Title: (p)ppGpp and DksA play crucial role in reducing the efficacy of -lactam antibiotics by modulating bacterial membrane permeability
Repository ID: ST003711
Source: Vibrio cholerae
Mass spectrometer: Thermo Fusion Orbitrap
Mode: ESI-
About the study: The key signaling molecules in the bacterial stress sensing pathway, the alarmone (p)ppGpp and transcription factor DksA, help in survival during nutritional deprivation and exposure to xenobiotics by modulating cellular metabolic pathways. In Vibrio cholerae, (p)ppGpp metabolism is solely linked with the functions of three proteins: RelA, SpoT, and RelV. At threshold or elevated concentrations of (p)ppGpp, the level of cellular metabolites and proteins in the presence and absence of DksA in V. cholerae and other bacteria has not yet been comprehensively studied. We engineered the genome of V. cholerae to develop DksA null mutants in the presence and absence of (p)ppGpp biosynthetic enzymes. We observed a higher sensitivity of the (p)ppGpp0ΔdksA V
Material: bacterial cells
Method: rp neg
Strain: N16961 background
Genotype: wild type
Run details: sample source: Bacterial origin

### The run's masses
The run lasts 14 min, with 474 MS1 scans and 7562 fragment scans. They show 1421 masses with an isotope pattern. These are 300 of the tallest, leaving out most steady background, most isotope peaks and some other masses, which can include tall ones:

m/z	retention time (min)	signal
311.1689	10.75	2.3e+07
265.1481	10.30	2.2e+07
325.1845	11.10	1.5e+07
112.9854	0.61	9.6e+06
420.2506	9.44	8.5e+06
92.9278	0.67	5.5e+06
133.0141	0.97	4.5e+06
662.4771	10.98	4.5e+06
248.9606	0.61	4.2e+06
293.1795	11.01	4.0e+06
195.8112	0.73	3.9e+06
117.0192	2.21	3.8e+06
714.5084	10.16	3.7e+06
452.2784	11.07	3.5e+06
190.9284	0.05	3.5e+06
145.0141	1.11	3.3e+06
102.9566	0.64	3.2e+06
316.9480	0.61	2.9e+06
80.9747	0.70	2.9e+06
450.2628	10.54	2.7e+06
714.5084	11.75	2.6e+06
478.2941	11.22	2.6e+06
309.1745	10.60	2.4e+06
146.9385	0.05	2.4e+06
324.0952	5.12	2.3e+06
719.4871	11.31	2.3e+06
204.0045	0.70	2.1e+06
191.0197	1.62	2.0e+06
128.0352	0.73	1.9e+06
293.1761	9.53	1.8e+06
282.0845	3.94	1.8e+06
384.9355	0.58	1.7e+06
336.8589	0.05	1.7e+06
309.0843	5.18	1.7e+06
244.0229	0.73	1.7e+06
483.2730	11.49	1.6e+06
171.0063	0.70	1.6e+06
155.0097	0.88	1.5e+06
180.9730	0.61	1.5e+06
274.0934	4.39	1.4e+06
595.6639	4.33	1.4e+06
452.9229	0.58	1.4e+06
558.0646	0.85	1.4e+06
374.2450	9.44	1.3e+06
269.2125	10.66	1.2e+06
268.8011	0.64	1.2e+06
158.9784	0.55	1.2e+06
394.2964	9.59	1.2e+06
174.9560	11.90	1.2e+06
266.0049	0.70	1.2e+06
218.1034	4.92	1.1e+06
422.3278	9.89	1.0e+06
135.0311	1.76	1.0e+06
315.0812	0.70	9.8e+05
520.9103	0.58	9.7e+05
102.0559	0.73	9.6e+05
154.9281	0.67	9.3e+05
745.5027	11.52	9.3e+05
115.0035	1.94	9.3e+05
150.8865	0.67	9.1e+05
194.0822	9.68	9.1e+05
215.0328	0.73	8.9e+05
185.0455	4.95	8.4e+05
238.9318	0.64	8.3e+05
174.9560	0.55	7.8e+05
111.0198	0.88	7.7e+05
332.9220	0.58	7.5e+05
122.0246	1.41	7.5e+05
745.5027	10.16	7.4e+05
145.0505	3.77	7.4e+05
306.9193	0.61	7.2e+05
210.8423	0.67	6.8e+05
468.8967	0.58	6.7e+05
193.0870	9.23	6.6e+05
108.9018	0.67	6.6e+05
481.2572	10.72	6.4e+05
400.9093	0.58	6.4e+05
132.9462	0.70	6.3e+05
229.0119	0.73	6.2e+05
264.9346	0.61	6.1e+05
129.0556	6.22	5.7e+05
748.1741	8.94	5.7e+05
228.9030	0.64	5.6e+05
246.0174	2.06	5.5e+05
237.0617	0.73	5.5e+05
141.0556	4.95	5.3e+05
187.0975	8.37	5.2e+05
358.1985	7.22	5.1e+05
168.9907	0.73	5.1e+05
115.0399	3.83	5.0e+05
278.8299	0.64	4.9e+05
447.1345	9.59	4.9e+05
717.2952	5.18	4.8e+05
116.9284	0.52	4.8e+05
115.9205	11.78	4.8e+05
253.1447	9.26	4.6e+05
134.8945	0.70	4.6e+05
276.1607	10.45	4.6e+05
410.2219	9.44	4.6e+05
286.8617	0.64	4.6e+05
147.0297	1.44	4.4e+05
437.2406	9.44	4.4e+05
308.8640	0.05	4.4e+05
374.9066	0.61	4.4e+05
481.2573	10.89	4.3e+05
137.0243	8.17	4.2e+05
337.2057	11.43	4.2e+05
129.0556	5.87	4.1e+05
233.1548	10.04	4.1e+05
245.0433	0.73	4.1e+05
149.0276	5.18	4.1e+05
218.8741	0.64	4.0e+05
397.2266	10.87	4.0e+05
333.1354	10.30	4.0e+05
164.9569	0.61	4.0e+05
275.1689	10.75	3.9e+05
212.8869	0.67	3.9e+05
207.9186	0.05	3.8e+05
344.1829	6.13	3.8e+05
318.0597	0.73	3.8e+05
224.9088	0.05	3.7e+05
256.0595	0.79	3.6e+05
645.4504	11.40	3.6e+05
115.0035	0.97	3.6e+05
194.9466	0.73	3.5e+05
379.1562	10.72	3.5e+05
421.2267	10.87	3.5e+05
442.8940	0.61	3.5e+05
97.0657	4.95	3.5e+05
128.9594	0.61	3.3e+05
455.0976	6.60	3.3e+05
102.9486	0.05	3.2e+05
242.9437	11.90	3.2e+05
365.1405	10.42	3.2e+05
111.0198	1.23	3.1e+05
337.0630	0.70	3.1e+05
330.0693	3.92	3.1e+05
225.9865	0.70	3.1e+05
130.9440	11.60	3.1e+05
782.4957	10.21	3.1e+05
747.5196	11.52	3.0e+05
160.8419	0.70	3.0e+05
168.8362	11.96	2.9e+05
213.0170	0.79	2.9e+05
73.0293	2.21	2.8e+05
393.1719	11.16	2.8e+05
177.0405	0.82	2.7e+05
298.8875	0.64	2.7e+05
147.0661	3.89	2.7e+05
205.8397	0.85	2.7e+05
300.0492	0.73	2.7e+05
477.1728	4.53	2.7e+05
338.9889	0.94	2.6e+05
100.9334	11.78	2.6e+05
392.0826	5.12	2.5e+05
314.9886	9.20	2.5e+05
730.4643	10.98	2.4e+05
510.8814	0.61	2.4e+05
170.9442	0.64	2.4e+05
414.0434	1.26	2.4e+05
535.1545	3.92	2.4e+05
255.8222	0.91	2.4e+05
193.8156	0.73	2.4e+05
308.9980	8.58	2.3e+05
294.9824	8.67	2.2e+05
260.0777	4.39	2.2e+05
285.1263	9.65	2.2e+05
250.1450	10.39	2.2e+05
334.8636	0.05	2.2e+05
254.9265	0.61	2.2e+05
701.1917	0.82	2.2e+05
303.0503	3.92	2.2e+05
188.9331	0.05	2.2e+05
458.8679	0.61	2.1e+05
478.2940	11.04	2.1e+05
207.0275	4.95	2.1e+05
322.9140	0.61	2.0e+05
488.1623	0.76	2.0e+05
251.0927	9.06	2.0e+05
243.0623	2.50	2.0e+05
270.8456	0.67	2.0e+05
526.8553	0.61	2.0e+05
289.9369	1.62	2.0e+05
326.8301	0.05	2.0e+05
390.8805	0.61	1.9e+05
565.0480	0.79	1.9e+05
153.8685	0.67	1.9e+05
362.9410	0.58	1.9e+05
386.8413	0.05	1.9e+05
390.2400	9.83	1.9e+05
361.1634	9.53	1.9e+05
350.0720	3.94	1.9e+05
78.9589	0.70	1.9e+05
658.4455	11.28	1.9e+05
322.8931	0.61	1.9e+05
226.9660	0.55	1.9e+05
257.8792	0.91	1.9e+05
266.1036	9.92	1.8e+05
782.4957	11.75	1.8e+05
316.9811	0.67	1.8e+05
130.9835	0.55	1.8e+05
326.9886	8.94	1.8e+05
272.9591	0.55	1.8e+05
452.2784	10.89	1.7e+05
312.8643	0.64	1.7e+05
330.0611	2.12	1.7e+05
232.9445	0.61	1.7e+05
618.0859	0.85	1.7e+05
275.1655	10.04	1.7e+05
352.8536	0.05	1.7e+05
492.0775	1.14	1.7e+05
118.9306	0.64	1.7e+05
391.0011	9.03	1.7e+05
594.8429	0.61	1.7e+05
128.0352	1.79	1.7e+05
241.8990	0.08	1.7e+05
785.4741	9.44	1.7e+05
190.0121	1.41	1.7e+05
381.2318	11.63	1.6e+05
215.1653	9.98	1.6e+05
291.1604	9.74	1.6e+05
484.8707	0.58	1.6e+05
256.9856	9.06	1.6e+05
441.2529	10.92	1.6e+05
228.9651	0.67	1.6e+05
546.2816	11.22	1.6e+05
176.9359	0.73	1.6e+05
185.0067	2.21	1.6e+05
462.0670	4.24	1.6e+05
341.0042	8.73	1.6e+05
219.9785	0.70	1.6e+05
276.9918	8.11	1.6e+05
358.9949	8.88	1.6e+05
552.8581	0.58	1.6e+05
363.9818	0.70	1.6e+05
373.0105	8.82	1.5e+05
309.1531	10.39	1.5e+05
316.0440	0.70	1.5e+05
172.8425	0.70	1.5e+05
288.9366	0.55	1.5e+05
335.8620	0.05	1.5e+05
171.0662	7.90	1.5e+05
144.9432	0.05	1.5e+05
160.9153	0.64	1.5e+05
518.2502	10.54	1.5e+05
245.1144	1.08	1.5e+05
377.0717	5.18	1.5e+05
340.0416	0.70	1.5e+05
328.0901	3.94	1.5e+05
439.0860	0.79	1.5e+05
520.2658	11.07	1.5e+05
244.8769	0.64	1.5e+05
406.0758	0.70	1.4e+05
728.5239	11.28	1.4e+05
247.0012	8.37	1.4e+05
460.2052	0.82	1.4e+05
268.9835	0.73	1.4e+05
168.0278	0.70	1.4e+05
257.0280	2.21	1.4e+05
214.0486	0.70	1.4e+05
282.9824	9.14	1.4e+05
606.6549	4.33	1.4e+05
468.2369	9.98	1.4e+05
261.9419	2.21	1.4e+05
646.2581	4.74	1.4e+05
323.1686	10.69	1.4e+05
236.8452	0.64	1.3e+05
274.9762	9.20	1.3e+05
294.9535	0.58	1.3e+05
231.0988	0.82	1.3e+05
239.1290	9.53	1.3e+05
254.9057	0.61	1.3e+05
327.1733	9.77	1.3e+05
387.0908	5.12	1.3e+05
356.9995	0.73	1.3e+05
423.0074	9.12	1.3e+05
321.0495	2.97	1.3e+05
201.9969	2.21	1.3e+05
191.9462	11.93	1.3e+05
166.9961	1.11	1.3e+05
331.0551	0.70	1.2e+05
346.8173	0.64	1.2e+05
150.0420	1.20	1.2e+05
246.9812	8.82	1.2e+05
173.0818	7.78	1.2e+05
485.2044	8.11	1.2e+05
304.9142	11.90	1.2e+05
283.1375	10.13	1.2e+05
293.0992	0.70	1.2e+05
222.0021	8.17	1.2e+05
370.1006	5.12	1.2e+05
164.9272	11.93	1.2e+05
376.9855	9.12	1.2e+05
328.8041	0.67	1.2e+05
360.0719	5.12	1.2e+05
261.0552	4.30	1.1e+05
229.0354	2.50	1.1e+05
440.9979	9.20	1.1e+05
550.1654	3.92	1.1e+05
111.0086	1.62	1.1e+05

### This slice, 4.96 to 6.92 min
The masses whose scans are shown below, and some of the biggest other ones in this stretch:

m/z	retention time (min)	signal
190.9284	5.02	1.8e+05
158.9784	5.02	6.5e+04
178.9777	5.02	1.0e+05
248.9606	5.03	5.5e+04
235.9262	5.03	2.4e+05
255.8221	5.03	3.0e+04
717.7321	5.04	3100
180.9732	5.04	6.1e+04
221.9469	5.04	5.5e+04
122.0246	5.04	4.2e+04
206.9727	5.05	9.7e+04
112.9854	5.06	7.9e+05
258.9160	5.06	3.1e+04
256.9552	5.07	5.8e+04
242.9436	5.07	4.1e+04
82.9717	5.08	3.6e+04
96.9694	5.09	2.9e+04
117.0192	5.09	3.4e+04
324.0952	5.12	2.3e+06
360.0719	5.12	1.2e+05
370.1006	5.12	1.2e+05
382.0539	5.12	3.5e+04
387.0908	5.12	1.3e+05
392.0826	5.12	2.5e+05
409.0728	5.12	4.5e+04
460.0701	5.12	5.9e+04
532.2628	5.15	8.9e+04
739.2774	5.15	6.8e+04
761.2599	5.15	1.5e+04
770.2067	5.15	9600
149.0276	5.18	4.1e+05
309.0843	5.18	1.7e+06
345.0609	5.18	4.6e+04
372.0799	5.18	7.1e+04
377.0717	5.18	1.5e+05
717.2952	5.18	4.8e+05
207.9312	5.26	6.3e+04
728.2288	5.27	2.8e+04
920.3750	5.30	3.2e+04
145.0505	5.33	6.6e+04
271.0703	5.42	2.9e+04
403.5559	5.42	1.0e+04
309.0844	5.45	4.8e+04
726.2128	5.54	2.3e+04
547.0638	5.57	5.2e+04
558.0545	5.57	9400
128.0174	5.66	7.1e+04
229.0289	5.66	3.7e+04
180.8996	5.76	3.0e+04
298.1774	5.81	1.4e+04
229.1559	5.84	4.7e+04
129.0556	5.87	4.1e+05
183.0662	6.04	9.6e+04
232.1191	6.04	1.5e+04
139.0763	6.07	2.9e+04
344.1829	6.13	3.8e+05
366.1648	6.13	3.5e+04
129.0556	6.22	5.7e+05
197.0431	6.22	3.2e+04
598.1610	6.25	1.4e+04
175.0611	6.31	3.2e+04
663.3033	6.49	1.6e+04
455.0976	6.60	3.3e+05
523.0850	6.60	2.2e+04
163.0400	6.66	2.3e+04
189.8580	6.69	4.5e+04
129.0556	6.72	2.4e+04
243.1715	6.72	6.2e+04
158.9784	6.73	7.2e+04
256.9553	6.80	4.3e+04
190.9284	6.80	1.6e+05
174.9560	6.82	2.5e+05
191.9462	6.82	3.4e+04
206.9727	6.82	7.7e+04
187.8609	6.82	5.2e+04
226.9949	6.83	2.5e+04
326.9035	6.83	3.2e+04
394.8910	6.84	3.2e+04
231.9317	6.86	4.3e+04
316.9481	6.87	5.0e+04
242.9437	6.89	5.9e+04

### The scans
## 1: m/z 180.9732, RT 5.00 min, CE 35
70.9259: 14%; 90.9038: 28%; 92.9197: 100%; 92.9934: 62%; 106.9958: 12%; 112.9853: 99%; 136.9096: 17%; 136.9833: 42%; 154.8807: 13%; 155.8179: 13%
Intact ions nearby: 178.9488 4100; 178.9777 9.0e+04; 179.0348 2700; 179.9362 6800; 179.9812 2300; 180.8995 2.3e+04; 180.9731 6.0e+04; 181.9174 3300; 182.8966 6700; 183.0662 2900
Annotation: Ion formula probably C3HF3NaO4-. Another ion of the same compound would help confirm this. Some main peaks are unassigned, so the spectrum may be mixed.

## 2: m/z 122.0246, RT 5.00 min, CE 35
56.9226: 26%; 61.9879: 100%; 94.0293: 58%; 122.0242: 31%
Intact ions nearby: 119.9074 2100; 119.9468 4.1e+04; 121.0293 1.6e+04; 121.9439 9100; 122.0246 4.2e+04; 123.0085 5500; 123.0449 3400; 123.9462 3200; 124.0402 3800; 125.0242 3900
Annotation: The ion is C6H4NO2-. This scan alone may not settle the call. Some main peaks are unassigned, so the spectrum may be mixed.

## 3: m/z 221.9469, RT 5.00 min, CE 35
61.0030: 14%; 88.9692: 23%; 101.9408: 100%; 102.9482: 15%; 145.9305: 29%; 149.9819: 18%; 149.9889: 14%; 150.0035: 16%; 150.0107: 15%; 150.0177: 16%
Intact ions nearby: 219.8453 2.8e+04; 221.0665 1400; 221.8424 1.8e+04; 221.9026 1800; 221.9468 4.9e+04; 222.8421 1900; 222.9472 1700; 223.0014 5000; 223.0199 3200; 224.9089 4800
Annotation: Reads as inorganic or metal-containing ion.

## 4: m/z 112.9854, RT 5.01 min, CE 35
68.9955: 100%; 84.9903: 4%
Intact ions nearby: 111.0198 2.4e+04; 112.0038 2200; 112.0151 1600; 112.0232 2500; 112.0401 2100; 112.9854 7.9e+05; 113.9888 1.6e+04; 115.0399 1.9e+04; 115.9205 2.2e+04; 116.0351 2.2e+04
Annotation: [M-H]- of C2HF3O2; best candidate, uncertain: Trifluoroacetic acid, O=C(O)C(F)(F)F.
Candidates for C2HF3O2 [M-H]-, with the chance of each: Trifluoroacetic acid, O=C(O)C(F)(F)F 0.65; other 0.35

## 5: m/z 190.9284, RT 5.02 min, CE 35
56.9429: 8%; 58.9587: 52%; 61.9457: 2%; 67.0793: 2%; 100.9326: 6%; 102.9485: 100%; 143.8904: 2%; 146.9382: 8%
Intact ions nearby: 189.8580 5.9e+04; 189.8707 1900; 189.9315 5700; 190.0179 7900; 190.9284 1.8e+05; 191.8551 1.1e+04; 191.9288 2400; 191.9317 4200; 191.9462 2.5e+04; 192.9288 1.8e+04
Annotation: Reads as inorganic or metal-containing ion.

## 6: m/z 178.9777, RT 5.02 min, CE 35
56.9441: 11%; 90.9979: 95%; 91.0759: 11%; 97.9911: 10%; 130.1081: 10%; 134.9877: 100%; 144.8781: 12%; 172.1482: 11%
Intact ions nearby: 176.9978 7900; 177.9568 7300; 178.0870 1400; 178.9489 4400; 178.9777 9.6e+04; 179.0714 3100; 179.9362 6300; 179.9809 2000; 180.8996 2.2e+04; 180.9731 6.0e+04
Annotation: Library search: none. No confident formula. Precursor loses CO2 to 134.9877.

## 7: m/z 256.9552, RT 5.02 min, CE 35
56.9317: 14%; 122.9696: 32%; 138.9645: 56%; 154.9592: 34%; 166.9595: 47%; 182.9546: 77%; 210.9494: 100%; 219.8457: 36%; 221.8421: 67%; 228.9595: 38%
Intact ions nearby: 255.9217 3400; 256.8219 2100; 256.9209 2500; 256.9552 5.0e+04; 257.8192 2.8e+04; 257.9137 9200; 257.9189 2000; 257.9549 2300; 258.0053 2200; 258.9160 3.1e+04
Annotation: Reads as inorganic or metal-containing ion.

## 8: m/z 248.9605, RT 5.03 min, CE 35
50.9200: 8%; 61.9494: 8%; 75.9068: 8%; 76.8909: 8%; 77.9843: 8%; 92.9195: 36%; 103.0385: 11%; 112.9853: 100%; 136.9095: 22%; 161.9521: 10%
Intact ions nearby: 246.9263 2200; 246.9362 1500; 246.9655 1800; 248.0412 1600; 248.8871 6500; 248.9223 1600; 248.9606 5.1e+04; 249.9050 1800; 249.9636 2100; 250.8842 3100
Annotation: Reads as inorganic or metal-containing ion. This scan alone may not settle the call.

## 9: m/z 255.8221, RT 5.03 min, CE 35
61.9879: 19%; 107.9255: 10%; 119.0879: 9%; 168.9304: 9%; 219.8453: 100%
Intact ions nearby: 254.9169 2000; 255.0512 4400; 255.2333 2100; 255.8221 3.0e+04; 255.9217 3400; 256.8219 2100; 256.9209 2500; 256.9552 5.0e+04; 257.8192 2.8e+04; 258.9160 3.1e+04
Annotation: Reads as inorganic or metal-containing ion.

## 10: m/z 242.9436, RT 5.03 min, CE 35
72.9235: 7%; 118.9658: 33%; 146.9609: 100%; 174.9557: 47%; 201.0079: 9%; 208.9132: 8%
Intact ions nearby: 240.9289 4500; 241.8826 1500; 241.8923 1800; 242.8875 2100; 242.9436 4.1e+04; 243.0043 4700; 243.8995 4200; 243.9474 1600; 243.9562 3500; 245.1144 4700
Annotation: Reads as inorganic or metal-containing ion. This scan alone may not settle the call.

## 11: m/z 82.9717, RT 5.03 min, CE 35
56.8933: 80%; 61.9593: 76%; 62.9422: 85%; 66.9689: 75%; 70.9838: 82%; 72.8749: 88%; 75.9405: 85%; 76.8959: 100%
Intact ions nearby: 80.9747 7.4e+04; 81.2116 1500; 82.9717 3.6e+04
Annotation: Reads as inorganic or metal-containing ion.

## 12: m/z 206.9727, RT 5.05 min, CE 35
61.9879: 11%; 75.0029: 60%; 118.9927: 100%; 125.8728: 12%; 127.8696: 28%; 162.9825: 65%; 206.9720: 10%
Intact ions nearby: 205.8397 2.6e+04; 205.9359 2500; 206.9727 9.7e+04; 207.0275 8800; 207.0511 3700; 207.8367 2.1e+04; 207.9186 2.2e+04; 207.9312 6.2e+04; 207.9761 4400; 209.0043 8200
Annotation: Reads as inorganic or metal-containing ion.

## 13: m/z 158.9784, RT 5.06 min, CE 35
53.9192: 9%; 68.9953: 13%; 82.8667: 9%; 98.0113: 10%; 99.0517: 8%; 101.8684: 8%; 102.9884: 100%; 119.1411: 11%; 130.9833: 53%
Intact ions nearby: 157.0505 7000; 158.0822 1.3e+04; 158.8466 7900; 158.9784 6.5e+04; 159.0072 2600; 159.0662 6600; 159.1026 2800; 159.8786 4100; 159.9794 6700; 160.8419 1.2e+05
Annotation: Likely magnesium adduct ion: MgC3H3O6-. This scan alone may not settle the call.

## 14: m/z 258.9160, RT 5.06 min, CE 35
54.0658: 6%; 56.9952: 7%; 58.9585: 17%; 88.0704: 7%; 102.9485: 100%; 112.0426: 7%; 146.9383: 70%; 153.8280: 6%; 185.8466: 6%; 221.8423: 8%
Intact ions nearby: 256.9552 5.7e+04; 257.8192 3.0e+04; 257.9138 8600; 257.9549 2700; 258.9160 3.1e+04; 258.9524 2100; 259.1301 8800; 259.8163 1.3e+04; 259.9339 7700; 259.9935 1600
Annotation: Reads as inorganic or metal-containing ion.

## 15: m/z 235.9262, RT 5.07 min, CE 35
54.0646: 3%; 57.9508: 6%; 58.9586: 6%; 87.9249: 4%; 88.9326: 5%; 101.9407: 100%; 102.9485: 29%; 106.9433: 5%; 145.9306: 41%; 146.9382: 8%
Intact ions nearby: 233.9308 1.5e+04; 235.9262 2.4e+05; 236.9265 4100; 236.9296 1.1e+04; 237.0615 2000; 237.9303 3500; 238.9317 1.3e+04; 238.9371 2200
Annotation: Reads as inorganic or metal-containing ion.

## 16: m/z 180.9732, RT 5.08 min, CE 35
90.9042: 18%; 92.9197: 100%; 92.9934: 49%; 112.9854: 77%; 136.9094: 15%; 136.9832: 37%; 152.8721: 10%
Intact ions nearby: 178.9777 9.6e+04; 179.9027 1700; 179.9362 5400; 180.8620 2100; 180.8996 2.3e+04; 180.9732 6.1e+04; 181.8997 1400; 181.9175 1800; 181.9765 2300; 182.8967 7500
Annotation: Ion formula probably C3HF3NaO4-. Another ion of the same compound would help confirm this.

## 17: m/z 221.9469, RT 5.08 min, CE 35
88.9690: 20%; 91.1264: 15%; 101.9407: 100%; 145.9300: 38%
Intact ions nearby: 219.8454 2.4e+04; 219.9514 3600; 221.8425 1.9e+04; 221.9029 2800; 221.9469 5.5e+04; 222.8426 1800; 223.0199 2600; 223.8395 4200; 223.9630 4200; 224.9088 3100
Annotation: Reads as metal adduct ion.

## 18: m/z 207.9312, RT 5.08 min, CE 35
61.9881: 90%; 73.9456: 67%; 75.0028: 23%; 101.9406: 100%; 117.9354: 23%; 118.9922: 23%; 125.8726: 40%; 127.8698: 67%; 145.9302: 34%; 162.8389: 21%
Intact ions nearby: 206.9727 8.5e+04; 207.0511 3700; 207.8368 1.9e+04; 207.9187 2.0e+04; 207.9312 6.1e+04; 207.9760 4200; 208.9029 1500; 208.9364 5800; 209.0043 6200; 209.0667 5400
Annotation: Reads as inorganic or metal-containing ion.

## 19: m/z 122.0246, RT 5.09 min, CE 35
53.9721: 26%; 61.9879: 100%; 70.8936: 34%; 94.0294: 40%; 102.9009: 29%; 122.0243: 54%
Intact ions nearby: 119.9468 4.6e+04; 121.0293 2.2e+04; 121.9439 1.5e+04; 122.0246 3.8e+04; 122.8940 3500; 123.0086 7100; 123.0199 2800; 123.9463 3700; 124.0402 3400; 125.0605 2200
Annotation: The ion is C6H4NO2-. This scan alone may not settle the call. Some main peaks are unassigned, so the spectrum may be mixed.

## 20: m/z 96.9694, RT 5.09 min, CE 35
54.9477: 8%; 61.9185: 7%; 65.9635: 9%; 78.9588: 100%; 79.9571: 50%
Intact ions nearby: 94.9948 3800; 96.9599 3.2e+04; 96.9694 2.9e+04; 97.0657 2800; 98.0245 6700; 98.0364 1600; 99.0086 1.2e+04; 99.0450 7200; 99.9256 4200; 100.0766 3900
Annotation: Reads as inorganic or metal-containing ion. The spectrum may be mixed.

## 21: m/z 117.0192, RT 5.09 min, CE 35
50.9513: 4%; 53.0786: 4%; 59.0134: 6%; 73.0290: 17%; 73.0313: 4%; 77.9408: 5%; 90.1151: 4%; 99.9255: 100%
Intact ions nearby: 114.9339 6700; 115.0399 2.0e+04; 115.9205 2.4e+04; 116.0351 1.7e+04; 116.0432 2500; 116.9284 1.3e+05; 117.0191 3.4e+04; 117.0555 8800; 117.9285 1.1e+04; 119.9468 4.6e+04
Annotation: Assigned ions: 73.0290 C3H5O2-, 59.0134 C2H3O2-. The ion is C4H5O4-. Some main peaks are unassigned, so the spectrum may be mixed. The spectrum may be mixed.

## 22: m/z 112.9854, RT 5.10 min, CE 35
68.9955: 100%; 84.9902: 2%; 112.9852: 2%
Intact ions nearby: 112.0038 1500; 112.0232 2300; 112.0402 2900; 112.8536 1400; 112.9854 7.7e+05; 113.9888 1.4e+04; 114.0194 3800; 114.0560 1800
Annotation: [M-H]- of C2HF3O2; best candidate, uncertain: Trifluoroacetic acid, O=C(O)C(F)(F)F.
Candidates for C2HF3O2 [M-H]-, with the chance of each: Trifluoroacetic acid, O=C(O)C(F)(F)F 0.58; other 0.42

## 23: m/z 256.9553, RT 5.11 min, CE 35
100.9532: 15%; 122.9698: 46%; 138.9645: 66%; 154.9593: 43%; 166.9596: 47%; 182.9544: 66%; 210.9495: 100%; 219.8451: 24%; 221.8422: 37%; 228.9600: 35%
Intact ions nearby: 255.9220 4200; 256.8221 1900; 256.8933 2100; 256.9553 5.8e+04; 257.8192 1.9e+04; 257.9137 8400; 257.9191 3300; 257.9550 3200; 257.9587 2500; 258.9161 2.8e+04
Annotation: Reads as inorganic or metal-containing ion.

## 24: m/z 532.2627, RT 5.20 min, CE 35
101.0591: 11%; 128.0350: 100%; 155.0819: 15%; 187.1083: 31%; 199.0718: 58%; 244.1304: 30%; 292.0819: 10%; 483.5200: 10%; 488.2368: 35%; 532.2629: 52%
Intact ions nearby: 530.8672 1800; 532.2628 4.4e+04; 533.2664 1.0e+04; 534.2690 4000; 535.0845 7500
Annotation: C22H38N5O10-; most likely C22H39N5O10 as [M-H]-. No structure assigned.

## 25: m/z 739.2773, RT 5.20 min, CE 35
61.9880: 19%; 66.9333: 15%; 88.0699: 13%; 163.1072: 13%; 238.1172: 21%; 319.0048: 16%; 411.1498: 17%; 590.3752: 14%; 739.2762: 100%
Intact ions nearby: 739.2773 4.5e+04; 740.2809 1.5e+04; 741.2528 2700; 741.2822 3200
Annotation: The ion is C29H44N6NaO15-. Another ion of the same compound would help confirm this.

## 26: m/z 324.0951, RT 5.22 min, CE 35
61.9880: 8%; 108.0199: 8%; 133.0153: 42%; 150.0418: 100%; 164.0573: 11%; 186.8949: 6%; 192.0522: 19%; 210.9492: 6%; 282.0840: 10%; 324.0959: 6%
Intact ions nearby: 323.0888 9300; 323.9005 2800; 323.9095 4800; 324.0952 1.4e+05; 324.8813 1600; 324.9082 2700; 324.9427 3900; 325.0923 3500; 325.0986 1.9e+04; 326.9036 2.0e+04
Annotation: The ion is C12H14N5O6-.

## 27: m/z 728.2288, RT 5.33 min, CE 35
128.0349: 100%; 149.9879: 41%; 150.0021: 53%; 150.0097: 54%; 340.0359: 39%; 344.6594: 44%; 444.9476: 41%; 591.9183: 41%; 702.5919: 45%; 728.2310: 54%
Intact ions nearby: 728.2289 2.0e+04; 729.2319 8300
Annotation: The ion is C30H34N9O13-. This scan alone may not settle the call. Some main peaks are unassigned, so the spectrum may be mixed.

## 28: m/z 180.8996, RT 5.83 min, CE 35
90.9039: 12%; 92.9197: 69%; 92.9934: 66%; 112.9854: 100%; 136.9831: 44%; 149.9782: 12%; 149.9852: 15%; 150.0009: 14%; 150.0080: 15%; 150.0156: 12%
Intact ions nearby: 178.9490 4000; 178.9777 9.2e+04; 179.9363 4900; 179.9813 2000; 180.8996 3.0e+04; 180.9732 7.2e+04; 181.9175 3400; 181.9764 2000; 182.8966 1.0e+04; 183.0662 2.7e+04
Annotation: Reads as inorganic or metal-containing ion. The spectrum may be mixed.

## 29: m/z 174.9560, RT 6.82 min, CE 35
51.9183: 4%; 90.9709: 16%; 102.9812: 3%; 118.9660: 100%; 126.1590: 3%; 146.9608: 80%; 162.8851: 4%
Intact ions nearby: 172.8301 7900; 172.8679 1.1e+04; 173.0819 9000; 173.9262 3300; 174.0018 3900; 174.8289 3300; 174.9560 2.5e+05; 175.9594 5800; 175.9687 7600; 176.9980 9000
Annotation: Likely calcium adduct ion: CaC3H3O6-.

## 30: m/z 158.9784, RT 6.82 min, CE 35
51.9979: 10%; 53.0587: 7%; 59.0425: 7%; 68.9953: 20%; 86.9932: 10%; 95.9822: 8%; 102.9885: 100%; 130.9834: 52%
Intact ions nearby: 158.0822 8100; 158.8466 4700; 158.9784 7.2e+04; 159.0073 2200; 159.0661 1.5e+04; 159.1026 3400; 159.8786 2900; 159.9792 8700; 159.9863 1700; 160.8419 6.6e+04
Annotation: Likely magnesium adduct ion: MgC3H3O6-.

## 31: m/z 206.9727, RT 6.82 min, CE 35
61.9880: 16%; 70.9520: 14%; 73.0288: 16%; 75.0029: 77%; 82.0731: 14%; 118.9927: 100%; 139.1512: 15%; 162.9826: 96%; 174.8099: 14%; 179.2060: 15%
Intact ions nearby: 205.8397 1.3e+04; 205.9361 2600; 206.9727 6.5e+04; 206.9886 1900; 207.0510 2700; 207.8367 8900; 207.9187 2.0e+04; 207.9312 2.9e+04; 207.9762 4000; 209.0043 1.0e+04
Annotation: Reads as inorganic or metal-containing ion. This scan alone may not settle the call.

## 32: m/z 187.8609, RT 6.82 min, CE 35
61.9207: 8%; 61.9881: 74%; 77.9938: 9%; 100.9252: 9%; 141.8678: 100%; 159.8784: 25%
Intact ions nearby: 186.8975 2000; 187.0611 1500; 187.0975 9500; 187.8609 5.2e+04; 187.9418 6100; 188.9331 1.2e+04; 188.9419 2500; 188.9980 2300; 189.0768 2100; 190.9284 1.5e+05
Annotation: Reads as inorganic or metal-containing ion. This scan alone may not settle the call.

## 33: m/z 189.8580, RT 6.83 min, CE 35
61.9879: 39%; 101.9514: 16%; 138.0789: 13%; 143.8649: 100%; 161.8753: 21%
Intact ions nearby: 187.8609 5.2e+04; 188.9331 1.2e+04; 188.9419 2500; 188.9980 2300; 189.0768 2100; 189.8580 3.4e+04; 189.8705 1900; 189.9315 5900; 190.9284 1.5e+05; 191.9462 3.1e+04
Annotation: Reads as inorganic or metal-containing ion. This scan alone may not settle the call.

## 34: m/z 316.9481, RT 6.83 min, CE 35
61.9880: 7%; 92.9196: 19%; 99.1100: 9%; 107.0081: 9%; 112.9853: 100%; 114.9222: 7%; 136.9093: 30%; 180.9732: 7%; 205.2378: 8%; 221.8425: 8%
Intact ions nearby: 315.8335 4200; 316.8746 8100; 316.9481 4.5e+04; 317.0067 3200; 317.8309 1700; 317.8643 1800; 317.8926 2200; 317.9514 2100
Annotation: Reads as inorganic or metal-containing ion.

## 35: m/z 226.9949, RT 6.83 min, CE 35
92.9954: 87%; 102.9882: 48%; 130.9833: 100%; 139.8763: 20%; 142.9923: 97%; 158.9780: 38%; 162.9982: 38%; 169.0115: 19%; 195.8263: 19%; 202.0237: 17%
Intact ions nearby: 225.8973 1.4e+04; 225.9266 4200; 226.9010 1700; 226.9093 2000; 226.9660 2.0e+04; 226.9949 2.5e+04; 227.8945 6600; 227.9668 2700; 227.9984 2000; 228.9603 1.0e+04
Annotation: Ion formula probably C5H2F7O2-. This spectrum alone may not be enough to confirm it. Some main peaks are unassigned, so the spectrum may be mixed.

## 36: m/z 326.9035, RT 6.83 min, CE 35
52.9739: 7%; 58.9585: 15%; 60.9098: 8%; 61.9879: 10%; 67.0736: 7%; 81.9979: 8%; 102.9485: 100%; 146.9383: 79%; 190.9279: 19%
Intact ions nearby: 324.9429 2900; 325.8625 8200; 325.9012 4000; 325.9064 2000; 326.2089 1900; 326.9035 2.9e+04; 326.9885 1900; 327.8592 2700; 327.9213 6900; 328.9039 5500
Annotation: Reads as inorganic or metal-containing ion.

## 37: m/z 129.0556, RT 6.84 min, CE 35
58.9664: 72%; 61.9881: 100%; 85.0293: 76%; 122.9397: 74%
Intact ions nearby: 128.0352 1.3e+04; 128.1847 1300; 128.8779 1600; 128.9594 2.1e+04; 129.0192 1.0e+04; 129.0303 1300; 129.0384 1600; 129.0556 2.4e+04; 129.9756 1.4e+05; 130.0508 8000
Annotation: Ion formula probably C6H9O3-. Some main peaks are unassigned, so the spectrum may be mixed. The spectrum may be mixed.

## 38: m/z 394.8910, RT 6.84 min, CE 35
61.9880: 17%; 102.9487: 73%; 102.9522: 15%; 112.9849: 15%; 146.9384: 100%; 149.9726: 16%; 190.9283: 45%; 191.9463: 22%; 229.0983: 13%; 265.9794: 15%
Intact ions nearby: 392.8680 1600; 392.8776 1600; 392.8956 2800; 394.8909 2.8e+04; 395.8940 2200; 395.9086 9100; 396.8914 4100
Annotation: Reads as inorganic or metal-containing ion.

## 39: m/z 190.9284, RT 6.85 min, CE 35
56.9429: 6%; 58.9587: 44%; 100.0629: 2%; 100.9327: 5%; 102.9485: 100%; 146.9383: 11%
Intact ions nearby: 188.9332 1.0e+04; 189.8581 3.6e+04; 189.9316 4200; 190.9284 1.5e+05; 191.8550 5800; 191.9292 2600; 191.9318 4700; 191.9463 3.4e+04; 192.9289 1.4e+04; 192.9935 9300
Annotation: Reads as inorganic or metal-containing ion.

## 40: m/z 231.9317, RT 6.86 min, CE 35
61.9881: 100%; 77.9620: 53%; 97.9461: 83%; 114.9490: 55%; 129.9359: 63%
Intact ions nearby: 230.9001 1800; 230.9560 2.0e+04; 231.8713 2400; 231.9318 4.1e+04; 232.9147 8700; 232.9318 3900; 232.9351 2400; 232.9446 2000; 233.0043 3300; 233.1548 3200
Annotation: Reads as inorganic or metal-containing ion.

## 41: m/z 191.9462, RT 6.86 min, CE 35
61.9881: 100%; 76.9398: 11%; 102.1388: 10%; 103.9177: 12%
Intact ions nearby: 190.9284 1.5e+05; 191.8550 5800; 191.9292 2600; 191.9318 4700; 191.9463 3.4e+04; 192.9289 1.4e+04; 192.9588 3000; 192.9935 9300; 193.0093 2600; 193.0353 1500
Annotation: Reads as inorganic or metal-containing ion. This scan alone may not settle the call.

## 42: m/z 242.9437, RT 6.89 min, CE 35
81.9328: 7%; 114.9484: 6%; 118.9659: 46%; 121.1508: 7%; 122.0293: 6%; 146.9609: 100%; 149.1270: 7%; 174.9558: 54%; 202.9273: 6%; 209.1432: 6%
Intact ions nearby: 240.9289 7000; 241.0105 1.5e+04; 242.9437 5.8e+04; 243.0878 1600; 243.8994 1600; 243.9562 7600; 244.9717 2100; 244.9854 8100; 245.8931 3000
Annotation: Reads as inorganic or metal-containing ion. This scan alone may not settle the call.

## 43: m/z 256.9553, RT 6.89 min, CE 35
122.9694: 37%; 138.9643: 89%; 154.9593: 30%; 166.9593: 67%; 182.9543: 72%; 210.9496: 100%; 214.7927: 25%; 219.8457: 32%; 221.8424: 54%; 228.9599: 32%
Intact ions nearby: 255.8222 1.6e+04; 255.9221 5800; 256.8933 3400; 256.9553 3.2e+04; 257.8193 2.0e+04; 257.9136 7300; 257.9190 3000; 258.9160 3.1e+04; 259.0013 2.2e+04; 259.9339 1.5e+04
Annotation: Reads as inorganic or metal-containing ion.

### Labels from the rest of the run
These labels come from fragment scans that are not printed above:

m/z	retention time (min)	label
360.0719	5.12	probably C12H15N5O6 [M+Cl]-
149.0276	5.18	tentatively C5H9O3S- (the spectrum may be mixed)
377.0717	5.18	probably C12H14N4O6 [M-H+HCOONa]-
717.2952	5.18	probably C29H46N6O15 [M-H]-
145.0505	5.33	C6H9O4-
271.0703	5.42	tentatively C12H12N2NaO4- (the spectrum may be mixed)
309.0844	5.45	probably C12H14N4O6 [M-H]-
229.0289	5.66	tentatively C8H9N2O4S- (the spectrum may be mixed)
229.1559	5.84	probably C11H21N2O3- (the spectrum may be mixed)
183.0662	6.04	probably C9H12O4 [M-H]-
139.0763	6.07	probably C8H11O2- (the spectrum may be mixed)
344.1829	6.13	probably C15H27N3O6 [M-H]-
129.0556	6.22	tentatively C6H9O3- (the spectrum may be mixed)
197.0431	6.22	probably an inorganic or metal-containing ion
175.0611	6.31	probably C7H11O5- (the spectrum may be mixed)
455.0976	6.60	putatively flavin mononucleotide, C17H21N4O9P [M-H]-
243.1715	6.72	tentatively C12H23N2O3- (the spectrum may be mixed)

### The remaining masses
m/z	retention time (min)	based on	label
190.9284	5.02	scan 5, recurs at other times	probably an inorganic or metal-containing ion (perhaps background, or a peak's tail)
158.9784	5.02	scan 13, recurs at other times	probably a magnesium adduct ion (perhaps background, or a peak's tail)
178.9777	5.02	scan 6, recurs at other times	unknown (perhaps background, or a peak's tail)
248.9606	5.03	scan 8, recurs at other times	probably an inorganic or metal-containing ion (perhaps background, or a peak's tail)
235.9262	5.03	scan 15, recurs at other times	probably an inorganic or metal-containing ion (perhaps background, or a peak's tail)
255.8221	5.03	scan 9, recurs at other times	probably an inorganic or metal-containing ion (perhaps background, or a peak's tail)
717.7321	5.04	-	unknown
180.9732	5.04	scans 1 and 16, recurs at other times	tentatively C3HF3NaO4- (the spectrum may be mixed) (perhaps background, or a peak's tail)
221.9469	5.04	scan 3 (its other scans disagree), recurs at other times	probably an inorganic or metal-containing ion (perhaps background, or a peak's tail)
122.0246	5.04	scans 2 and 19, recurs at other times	probably C6H4NO2- (the spectrum may be mixed) (perhaps background, or a peak's tail)
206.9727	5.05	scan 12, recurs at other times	probably an inorganic or metal-containing ion (perhaps background, or a peak's tail)
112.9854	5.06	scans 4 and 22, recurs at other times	tentatively Trifluoroacetic acid, C2HF3O2 [M-H]-, usually a lab contaminant (perhaps background, or a peak's tail)
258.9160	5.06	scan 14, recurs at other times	probably an inorganic or metal-containing ion (perhaps background, or a peak's tail)
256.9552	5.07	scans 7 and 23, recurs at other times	probably an inorganic or metal-containing ion (perhaps background, or a peak's tail)
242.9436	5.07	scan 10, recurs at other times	probably an inorganic or metal-containing ion (perhaps background, or a peak's tail)
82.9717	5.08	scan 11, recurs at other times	probably an inorganic or metal-containing ion (perhaps background, or a peak's tail)
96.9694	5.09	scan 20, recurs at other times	probably an inorganic or metal-containing ion (perhaps background, or a peak's tail)
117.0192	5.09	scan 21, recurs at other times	probably C4H5O4- (the spectrum may be mixed) (perhaps background, or a peak's tail)
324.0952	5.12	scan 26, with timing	probably [M-H]- of the molecule that gives 360.0719 (C12H15N5O6)
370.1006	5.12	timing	probably [M+HCOO]- of the molecule that gives 360.0719 (C12H15N5O6)
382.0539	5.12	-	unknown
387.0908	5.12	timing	probably [M+NO3]- of the molecule that gives 360.0719 (C12H15N5O6)
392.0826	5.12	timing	probably [M-H+HCOONa]- of the molecule that gives 360.0719 (C12H15N5O6)
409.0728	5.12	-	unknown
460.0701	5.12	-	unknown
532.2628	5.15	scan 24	probably C22H39N5O10 [M-H]-
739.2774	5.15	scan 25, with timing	probably [M+Na-2H]- of the molecule that gives 717.2952 (C29H46N6O15)
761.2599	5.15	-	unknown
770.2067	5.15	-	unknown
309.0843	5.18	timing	probably [M-H]- of the molecule that gives 377.0717 (C12H14N4O6)
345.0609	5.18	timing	probably [M+Cl]- of the molecule that gives 377.0717 (C12H14N4O6)
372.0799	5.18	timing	probably [M+NO3]- of the molecule that gives 377.0717 (C12H14N4O6)
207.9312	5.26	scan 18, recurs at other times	probably an inorganic or metal-containing ion (perhaps background, or a peak's tail)
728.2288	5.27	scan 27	probably C30H34N9O13- (the spectrum may be mixed)
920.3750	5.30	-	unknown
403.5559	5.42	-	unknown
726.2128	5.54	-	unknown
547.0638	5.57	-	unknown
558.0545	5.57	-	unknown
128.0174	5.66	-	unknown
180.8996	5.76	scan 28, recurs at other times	probably an inorganic or metal-containing ion (perhaps background, or a peak's tail)
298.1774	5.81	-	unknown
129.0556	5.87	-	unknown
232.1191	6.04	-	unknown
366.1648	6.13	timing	probably [M+Na-2H]- of the molecule that gives 344.1829 (C15H27N3O6)
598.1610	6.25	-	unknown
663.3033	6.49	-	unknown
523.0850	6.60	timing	probably [M-H+HCOONa]- of the molecule that gives 455.0976 (putatively flavin mononucleotide)
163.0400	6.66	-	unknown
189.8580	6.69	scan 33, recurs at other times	probably an inorganic or metal-containing ion (perhaps background, or a peak's tail)
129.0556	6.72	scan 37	tentatively C6H9O3- (the spectrum may be mixed)
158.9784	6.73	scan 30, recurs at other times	probably a magnesium adduct ion (perhaps background, or a peak's tail)
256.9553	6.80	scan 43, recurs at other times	probably an inorganic or metal-containing ion (perhaps background, or a peak's tail)
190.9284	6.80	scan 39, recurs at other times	probably an inorganic or metal-containing ion (perhaps background, or a peak's tail)
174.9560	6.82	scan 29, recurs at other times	probably a calcium adduct ion (perhaps background, or a peak's tail)
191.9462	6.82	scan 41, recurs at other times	probably an inorganic or metal-containing ion (perhaps background, or a peak's tail)
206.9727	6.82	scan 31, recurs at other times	probably an inorganic or metal-containing ion (perhaps background, or a peak's tail)
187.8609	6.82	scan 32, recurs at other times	probably an inorganic or metal-containing ion (perhaps background, or a peak's tail)
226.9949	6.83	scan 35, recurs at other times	tentatively C5H2F7O2- (the spectrum may be mixed) (perhaps background, or a peak's tail)
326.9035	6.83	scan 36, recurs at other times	probably an inorganic or metal-containing ion (perhaps background, or a peak's tail)
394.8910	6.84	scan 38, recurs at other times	probably an inorganic or metal-containing ion (perhaps background, or a peak's tail)
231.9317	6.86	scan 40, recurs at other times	probably an inorganic or metal-containing ion (perhaps background, or a peak's tail)
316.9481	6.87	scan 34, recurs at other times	probably an inorganic or metal-containing ion (perhaps background, or a peak's tail)
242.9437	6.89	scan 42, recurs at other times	probably an inorganic or metal-containing ion (perhaps background, or a peak's tail)

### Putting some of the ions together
- At 5.12 min, 5 masses probably come from one molecule, C12H15N5O6: 360.0719 [M+Cl]-, 324.0952 [M-H]-, 370.1006 [M+HCOO]-, 387.0908 [M+NO3]- and 392.0826 [M-H+HCOONa]-.
- At 5.18 min, 2 masses probably come from one molecule, C29H46N6O15: 717.2952 [M-H]- and 739.2774 [M+Na-2H]-.
- At 5.18 min, 4 masses probably come from one molecule, C12H14N4O6: 377.0717 [M-H+HCOONa]-, 309.0843 [M-H]-, 345.0609 [M+Cl]- and 372.0799 [M+NO3]-.
- At 6.13 min, 2 masses probably come from one molecule, C15H27N3O6: 344.1829 [M-H]- and 366.1648 [M+Na-2H]-.
- At 6.60 min, 2 masses probably come from one molecule, putatively flavin mononucleotide (C17H21N4O9P): 455.0976 [M-H]- and 523.0850 [M-H+HCOONa]-.